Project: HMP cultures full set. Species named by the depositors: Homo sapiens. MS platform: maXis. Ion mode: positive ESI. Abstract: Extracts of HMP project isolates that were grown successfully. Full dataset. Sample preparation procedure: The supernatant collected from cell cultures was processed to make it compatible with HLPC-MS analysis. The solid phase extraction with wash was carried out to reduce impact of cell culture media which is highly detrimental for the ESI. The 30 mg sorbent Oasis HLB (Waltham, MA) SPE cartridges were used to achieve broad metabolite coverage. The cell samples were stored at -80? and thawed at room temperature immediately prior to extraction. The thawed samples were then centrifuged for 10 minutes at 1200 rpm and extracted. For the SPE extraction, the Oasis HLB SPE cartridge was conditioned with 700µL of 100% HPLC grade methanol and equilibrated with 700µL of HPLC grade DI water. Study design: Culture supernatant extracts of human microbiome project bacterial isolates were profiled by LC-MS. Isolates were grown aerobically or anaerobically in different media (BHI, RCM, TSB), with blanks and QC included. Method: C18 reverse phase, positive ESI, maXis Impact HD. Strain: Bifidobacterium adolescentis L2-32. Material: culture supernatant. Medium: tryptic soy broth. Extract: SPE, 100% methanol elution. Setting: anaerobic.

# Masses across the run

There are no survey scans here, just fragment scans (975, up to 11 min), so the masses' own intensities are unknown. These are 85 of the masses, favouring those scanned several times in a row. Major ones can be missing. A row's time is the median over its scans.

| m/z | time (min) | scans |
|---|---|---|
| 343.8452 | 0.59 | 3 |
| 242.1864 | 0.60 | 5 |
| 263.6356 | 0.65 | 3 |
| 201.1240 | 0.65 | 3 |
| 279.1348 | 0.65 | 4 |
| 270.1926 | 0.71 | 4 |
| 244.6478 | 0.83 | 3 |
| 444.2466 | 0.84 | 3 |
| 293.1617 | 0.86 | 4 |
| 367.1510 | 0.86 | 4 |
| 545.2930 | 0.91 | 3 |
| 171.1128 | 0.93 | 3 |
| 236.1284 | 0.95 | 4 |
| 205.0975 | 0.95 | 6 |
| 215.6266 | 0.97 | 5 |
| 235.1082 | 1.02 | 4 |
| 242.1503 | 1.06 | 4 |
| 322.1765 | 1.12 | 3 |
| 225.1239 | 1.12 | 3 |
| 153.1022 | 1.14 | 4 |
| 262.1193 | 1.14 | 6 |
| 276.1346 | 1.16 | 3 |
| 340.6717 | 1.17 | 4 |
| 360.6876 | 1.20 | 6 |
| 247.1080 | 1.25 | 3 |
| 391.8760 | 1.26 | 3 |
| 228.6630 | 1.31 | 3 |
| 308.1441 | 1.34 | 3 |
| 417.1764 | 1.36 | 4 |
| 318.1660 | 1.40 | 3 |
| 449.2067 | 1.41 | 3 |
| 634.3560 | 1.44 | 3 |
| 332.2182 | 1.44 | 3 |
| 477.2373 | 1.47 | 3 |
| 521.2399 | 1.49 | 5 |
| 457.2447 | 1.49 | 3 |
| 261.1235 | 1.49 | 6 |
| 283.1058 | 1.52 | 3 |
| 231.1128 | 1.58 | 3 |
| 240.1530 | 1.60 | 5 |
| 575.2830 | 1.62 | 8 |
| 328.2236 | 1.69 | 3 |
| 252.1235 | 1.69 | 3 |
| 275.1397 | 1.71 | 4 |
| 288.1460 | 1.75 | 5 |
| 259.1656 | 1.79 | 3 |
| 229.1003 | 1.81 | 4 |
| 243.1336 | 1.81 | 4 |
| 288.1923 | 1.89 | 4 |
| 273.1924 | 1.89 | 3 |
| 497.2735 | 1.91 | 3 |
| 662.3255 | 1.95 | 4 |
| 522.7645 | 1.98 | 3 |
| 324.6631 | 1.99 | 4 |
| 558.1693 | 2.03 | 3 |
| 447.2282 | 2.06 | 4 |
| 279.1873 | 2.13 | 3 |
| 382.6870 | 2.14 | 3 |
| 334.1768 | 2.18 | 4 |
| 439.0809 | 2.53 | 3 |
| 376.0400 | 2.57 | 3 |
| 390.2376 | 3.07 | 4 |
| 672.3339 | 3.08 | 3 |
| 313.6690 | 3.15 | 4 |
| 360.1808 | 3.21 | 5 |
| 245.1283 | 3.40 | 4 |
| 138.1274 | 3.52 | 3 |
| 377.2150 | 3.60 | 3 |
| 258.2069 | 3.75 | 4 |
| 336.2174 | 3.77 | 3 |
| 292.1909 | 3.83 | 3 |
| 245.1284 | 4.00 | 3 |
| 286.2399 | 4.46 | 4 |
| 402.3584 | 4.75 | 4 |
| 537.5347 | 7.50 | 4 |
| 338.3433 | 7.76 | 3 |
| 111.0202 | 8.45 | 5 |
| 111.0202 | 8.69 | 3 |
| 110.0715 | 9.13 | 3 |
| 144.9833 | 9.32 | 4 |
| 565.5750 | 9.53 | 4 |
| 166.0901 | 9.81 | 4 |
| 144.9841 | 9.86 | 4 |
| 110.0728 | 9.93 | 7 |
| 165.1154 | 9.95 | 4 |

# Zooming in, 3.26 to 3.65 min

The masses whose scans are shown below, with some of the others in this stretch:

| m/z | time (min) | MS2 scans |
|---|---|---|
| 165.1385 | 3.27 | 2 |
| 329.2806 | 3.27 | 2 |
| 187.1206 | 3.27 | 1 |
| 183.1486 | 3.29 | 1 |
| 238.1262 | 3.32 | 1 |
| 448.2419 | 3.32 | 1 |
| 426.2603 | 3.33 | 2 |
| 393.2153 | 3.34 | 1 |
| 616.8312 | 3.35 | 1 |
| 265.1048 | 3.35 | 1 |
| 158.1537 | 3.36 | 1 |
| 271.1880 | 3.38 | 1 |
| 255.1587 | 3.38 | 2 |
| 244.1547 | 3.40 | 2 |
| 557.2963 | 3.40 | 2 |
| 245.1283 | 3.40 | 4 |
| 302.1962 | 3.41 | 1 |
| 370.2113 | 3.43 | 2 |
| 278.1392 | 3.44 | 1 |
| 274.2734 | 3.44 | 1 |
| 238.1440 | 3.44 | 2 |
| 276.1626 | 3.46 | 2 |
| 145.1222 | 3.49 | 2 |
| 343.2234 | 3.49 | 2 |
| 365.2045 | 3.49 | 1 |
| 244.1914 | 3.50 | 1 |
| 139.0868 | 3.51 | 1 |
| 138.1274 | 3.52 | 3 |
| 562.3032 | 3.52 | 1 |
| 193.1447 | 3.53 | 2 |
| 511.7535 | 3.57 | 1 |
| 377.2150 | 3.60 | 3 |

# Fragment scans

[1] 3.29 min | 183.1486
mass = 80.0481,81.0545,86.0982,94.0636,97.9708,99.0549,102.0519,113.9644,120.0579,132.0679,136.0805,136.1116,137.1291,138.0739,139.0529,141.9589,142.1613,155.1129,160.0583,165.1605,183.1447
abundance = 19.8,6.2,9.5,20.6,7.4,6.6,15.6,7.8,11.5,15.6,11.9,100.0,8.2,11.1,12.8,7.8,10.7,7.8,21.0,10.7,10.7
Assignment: Tentative composition C10H19N2O+.

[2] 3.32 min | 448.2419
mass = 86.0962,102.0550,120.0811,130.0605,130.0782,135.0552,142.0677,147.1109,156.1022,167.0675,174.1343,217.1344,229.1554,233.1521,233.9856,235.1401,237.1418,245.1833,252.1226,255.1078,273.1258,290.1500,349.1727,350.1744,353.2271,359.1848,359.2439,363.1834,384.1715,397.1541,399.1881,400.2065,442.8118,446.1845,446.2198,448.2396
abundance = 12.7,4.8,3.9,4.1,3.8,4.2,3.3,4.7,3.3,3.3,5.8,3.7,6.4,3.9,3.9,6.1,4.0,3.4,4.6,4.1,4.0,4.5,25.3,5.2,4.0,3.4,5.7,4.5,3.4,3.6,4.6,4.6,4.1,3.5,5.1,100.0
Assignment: C21H35N3NaO6+; most likely C21H35N3O6 as [M+Na]+. No structure assigned. Another ion of the same compound would help confirm this.
Peaks: m/z 86.0962 C5H12N+ | m/z 102.0550 C4H8NO2+ | m/z 120.0811 C8H10N+ | m/z 130.0605 C4H8N3O2+ | m/z 130.0782 C10H10+• | m/z 135.0552 C7H7N2O+ | m/z 156.1022 C8H14NO2+ | m/z 167.0675 C7H12NaO3+ | m/z 217.1344 C13H17N2O+ | m/z 235.1401 C11H20N2NaO2+ | m/z 252.1226 C13H18NO4+ | m/z 349.1727 C16H26N2NaO5+ (C5H9NO lost) | m/z 353.2271 C18H34NaO5+ (C3HN3O lost) | m/z 359.2439 C19H35O6+ (C2N3Na lost) | m/z 448.2396 precursor

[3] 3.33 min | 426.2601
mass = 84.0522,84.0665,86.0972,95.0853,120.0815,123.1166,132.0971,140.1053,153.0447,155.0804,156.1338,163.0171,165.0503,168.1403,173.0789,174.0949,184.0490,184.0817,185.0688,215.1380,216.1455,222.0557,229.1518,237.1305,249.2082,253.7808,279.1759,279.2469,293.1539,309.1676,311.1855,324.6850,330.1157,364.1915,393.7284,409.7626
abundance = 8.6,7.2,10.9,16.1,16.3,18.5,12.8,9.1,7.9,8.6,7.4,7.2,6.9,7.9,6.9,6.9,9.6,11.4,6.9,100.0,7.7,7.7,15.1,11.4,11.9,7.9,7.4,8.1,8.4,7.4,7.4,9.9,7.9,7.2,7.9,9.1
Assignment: Comes out with scan 2, and the two masses fit one molecule, C21H35N3O6, as [M+Na]+ there and [M+H]+ here. The ion is then C21H36N3O6+.
Peaks: m/z 86.0972 C5H12N+ | m/z 95.0853 C7H11+ | m/z 120.0815 C8H10N+ | m/z 123.1166 C9H15+ | m/z 155.0804 C7H11N2O2+ | m/z 165.0503 C4H9N2O5+ | m/z 184.0490 C10H6N3O+ | m/z 184.0817 C5H14NO6+ | m/z 215.1380 C10H19N2O3+ | m/z 222.0557 C14H8NO2+ | m/z 249.2082 C16H27NO+• | m/z 279.1759 C20H23O+ | m/z 293.1539 C20H21O2+ | m/z 311.1855 C17H27O5+

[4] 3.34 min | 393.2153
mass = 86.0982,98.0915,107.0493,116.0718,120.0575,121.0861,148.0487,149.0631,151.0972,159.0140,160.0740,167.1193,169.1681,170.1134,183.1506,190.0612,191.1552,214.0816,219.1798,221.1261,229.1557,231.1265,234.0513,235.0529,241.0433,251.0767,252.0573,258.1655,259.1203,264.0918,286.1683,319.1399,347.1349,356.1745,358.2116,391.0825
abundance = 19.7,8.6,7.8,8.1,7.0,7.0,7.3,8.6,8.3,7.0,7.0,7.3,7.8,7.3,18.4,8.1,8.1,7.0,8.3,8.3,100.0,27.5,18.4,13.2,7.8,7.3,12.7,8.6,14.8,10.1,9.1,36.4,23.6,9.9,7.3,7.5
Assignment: Small ions: 121.0861 C5H13O3+.

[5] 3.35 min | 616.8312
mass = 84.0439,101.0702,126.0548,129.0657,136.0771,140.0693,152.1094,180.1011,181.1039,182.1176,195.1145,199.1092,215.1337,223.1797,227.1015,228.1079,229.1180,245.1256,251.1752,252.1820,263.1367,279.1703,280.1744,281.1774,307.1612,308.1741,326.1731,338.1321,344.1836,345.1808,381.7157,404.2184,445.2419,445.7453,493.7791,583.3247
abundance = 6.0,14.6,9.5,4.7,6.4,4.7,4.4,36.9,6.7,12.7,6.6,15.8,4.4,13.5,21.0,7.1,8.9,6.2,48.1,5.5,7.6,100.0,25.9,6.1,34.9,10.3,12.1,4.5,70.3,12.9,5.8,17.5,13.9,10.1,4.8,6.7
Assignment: Small ions: 101.0702 C4H9N2O+, 84.0439 C4H6NO+.

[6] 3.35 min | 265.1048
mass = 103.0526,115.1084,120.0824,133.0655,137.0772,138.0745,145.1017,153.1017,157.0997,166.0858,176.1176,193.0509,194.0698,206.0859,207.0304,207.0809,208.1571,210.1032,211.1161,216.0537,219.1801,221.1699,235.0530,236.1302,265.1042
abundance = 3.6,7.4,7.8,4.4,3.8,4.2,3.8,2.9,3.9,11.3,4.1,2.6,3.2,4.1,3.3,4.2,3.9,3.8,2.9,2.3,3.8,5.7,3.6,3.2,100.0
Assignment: Precursor loses C6H10O5 to 103.0526.

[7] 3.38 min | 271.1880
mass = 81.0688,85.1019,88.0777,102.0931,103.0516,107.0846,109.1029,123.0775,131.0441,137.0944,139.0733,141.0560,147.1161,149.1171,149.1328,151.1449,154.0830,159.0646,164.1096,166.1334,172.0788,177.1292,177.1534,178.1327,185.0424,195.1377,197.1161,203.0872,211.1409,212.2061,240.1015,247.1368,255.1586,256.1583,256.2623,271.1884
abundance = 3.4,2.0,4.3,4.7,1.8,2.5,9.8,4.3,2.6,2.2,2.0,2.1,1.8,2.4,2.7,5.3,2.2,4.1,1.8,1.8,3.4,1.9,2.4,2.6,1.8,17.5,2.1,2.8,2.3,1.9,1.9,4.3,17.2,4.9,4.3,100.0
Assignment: Small ions: 149.1171 C7H17O3+, 85.1019 C6H13+.

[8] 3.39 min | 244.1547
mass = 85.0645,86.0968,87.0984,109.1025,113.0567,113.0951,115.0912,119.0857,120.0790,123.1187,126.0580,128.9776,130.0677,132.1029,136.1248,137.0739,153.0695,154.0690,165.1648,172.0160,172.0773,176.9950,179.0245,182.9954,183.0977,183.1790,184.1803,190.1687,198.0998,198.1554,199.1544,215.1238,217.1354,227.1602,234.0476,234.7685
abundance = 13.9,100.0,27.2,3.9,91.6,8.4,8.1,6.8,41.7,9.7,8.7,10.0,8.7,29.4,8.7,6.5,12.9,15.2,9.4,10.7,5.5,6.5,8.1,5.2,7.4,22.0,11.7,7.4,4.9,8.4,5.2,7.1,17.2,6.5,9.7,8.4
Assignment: Composition C12H22NO4+; not identified further. Much of the strong signal is not assigned to this ion.

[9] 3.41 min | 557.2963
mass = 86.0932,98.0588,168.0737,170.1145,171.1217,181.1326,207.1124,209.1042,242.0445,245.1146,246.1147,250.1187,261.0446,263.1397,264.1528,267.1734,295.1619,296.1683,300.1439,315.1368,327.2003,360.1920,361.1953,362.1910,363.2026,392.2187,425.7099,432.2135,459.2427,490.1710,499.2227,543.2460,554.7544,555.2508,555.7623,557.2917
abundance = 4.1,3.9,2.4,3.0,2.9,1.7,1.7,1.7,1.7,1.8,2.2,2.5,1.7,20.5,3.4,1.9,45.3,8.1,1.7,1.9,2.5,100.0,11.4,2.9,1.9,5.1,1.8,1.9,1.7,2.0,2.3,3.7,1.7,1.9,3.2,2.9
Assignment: C29H41N4O7+; most likely C29H40N4O7 as [M+H]+. No structure assigned.
Peaks: m/z 263.1397 C14H19N2O3+ | m/z 295.1619 C10H23N4O6+ | m/z 360.1920 C19H26N3O4+ | m/z 557.2917 precursor

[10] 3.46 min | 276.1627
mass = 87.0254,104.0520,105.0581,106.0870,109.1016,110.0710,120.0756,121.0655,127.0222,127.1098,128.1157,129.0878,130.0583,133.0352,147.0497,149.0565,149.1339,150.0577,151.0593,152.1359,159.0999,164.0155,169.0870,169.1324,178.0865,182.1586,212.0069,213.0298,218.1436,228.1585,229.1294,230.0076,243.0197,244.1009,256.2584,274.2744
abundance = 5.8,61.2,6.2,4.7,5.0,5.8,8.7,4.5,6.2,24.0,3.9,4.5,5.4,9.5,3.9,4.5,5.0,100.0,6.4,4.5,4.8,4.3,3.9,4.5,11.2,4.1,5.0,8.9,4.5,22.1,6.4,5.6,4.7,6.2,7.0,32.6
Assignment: [M+H]+ of C13H25NO3S; probably Met-C8:0, CCCCCCCC(=O)NC(CCSC)C(=O)O or a near isomer. This scan alone may not settle the call.
Candidates for C13H25NO3S [M+H]+, with the chance of each: Met-C8:0, CCCCCCCC(=O)NC(CCSC)C(=O)O, p=0.35 | none of these, p=0.65
Peaks: m/z 87.0254 C4H7S+ | m/z 104.0520 C4H10NS+ | m/z 106.0870 C4H12NO2+ | m/z 109.1016 C8H13+ | m/z 121.0655 C8H9O+ | m/z 127.0222 C6H7OS+ | m/z 150.0577 C5H12NO2S+ | m/z 228.1585 C12H22NO3+ (CH4S lost)

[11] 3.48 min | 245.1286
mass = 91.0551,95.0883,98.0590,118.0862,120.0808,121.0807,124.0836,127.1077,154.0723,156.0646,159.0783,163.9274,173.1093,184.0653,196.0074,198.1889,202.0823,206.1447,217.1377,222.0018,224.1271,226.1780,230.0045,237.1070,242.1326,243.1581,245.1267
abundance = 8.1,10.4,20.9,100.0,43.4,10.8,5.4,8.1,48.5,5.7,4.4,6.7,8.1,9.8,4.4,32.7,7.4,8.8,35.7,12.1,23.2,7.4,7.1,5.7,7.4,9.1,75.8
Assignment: C14H17N2O2+; most likely C14H16N2O2 as [M+H]+. No structure assigned.
Candidates for C14H16N2O2 [M+H]+, with the chance of each: cyclo(L-Phe-D-Pro), O=C1NC(Cc2ccccc2)C(=O)N2CCCC12, p=0.34 | none of these, p=0.66
Peaks: m/z 91.0551 C7H7+ | m/z 98.0590 C5H8NO+ | m/z 118.0862 C5H12NO2+ | m/z 120.0808 C8H10N+ | m/z 154.0723 C7H10N2O2+• | m/z 245.1267 precursor

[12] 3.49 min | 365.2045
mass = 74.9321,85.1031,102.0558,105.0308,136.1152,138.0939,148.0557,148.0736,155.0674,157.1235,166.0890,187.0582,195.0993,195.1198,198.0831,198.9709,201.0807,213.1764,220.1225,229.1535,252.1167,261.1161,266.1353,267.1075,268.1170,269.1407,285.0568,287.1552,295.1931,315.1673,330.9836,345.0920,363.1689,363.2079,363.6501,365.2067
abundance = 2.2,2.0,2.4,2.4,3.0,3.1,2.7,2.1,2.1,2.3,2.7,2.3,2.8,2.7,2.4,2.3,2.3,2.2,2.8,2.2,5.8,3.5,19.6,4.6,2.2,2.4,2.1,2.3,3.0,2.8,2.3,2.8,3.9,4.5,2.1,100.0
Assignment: Tentative composition C17H30N2NaO5+. Another ion of the same compound would help confirm this.

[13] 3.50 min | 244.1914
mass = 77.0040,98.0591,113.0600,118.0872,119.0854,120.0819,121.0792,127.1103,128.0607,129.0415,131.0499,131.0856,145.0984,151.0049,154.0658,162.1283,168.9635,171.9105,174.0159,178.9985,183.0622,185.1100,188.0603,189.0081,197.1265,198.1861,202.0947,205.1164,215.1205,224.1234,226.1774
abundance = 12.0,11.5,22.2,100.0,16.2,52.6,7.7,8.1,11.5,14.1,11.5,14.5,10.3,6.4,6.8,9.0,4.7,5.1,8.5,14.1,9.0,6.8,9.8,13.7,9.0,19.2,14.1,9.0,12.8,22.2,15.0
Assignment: C13H26NO3+; most likely C13H25NO3 as [M+H]+. No structure assigned.
Peaks: m/z 98.0591 C5H8NO+ | m/z 113.0600 C6H9O2+ | m/z 118.0872 C5H12NO2+ | m/z 119.0854 C9H11+ | m/z 120.0819 C8H10N+ | m/z 131.0856 C10H11+ | m/z 162.1283 C11H16N+ | m/z 198.1861 C12H24NO+ (CH2O2 lost)

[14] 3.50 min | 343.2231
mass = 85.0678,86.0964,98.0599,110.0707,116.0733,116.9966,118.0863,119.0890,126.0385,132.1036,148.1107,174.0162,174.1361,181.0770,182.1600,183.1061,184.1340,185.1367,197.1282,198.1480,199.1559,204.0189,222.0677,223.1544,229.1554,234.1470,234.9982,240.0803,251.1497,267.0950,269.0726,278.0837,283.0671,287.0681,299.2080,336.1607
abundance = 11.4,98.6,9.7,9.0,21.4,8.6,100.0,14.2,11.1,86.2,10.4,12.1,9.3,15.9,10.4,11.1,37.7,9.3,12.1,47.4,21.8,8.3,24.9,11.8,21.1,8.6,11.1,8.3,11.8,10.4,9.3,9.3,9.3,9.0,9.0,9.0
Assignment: Tentative composition C17H31N2O5+.
Peaks: m/z 86.0964 C5H12N+ | m/z 98.0599 C5H8NO+ | m/z 118.0863 C5H12NO2+ | m/z 126.0385 C2H8NO5+ | m/z 181.0770 C12H9N2+ | m/z 184.1340 C10H18NO2+ | m/z 197.1282 C10H17N2O2+ | m/z 198.1480 C11H20NO2+ | m/z 223.1544 C10H23O5+ | m/z 229.1554 C11H21N2O3+ | m/z 234.1470 C14H20NO2+ | m/z 251.1497 C14H21NO3+•

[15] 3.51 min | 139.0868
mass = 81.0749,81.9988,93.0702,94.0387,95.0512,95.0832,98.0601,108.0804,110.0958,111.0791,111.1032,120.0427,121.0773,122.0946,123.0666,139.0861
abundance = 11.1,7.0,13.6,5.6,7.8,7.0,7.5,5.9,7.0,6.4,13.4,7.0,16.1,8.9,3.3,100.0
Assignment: Composition C7H11N2O+; not identified further.

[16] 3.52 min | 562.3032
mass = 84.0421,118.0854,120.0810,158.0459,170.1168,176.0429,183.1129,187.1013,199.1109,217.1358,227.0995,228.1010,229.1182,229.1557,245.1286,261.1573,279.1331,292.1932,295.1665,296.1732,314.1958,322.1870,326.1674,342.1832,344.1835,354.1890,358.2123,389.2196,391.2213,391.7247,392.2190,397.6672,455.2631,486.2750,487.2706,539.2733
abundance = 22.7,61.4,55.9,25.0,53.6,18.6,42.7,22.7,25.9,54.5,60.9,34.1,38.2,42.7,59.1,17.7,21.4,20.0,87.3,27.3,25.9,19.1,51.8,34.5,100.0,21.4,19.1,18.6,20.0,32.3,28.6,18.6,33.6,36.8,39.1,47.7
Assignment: Precursor loses C2H5NO2 to 487.2706. Small ions: 120.0810 C8H10N+, 118.0854 C5H12NO2+.

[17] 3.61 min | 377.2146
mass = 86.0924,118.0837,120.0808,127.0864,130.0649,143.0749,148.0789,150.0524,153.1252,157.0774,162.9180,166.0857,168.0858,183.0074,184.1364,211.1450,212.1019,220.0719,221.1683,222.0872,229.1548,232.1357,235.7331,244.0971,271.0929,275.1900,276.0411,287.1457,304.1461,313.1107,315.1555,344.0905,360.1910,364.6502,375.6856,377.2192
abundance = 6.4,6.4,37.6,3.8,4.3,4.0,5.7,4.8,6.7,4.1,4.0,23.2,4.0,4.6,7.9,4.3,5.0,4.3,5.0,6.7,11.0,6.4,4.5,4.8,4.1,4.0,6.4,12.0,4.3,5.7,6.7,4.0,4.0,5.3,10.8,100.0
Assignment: Small ions: 130.0649 C9H8N+, 120.0808 C8H10N+.

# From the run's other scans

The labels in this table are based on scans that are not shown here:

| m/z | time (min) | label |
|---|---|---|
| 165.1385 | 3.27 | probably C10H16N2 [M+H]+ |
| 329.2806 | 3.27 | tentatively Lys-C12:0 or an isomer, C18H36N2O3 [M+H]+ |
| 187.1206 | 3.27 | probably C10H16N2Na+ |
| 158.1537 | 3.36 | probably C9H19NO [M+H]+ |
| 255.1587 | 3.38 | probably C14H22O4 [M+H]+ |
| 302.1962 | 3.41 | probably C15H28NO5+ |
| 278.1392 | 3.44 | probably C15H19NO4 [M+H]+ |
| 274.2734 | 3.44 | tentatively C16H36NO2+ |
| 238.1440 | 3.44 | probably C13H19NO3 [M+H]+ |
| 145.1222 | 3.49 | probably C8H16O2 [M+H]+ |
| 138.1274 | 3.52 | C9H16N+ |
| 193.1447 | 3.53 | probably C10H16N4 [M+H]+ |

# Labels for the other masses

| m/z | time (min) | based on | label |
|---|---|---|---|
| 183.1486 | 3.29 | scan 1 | tentatively C10H19N2O+ |
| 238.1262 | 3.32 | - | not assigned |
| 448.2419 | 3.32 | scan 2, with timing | probably [M+Na]+ of the molecule that gives 426.2603 (C21H35N3O6) |
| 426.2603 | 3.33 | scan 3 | probably C21H35N3O6 [M+H]+ |
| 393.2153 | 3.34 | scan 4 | not assigned |
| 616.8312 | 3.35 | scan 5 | not assigned |
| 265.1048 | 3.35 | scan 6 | not assigned |
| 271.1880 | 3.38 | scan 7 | not assigned |
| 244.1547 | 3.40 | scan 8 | probably C12H22NO4+ (the spectrum may be mixed) |
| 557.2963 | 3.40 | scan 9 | probably C29H40N4O7 [M+H]+ |
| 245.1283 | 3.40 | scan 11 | probably C14H16N2O2 [M+H]+ |
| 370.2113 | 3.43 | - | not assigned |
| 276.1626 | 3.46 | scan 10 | likely Met-C8:0 or an isomer, C13H25NO3S [M+H]+ |
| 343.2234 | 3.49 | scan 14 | tentatively C17H31N2O5+ |
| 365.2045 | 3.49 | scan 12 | tentatively C17H30N2NaO5+ |
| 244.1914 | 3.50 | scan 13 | probably C13H25NO3 [M+H]+ |
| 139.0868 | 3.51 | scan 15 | probably C7H11N2O+ |
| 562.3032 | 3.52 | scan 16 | not assigned |
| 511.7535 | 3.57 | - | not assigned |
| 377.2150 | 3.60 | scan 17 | not assigned |

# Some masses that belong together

- At 3.33 min, 2 masses probably come from one molecule, C21H35N3O6: 426.2603 [M+H]+ and 448.2419 [M+Na]+.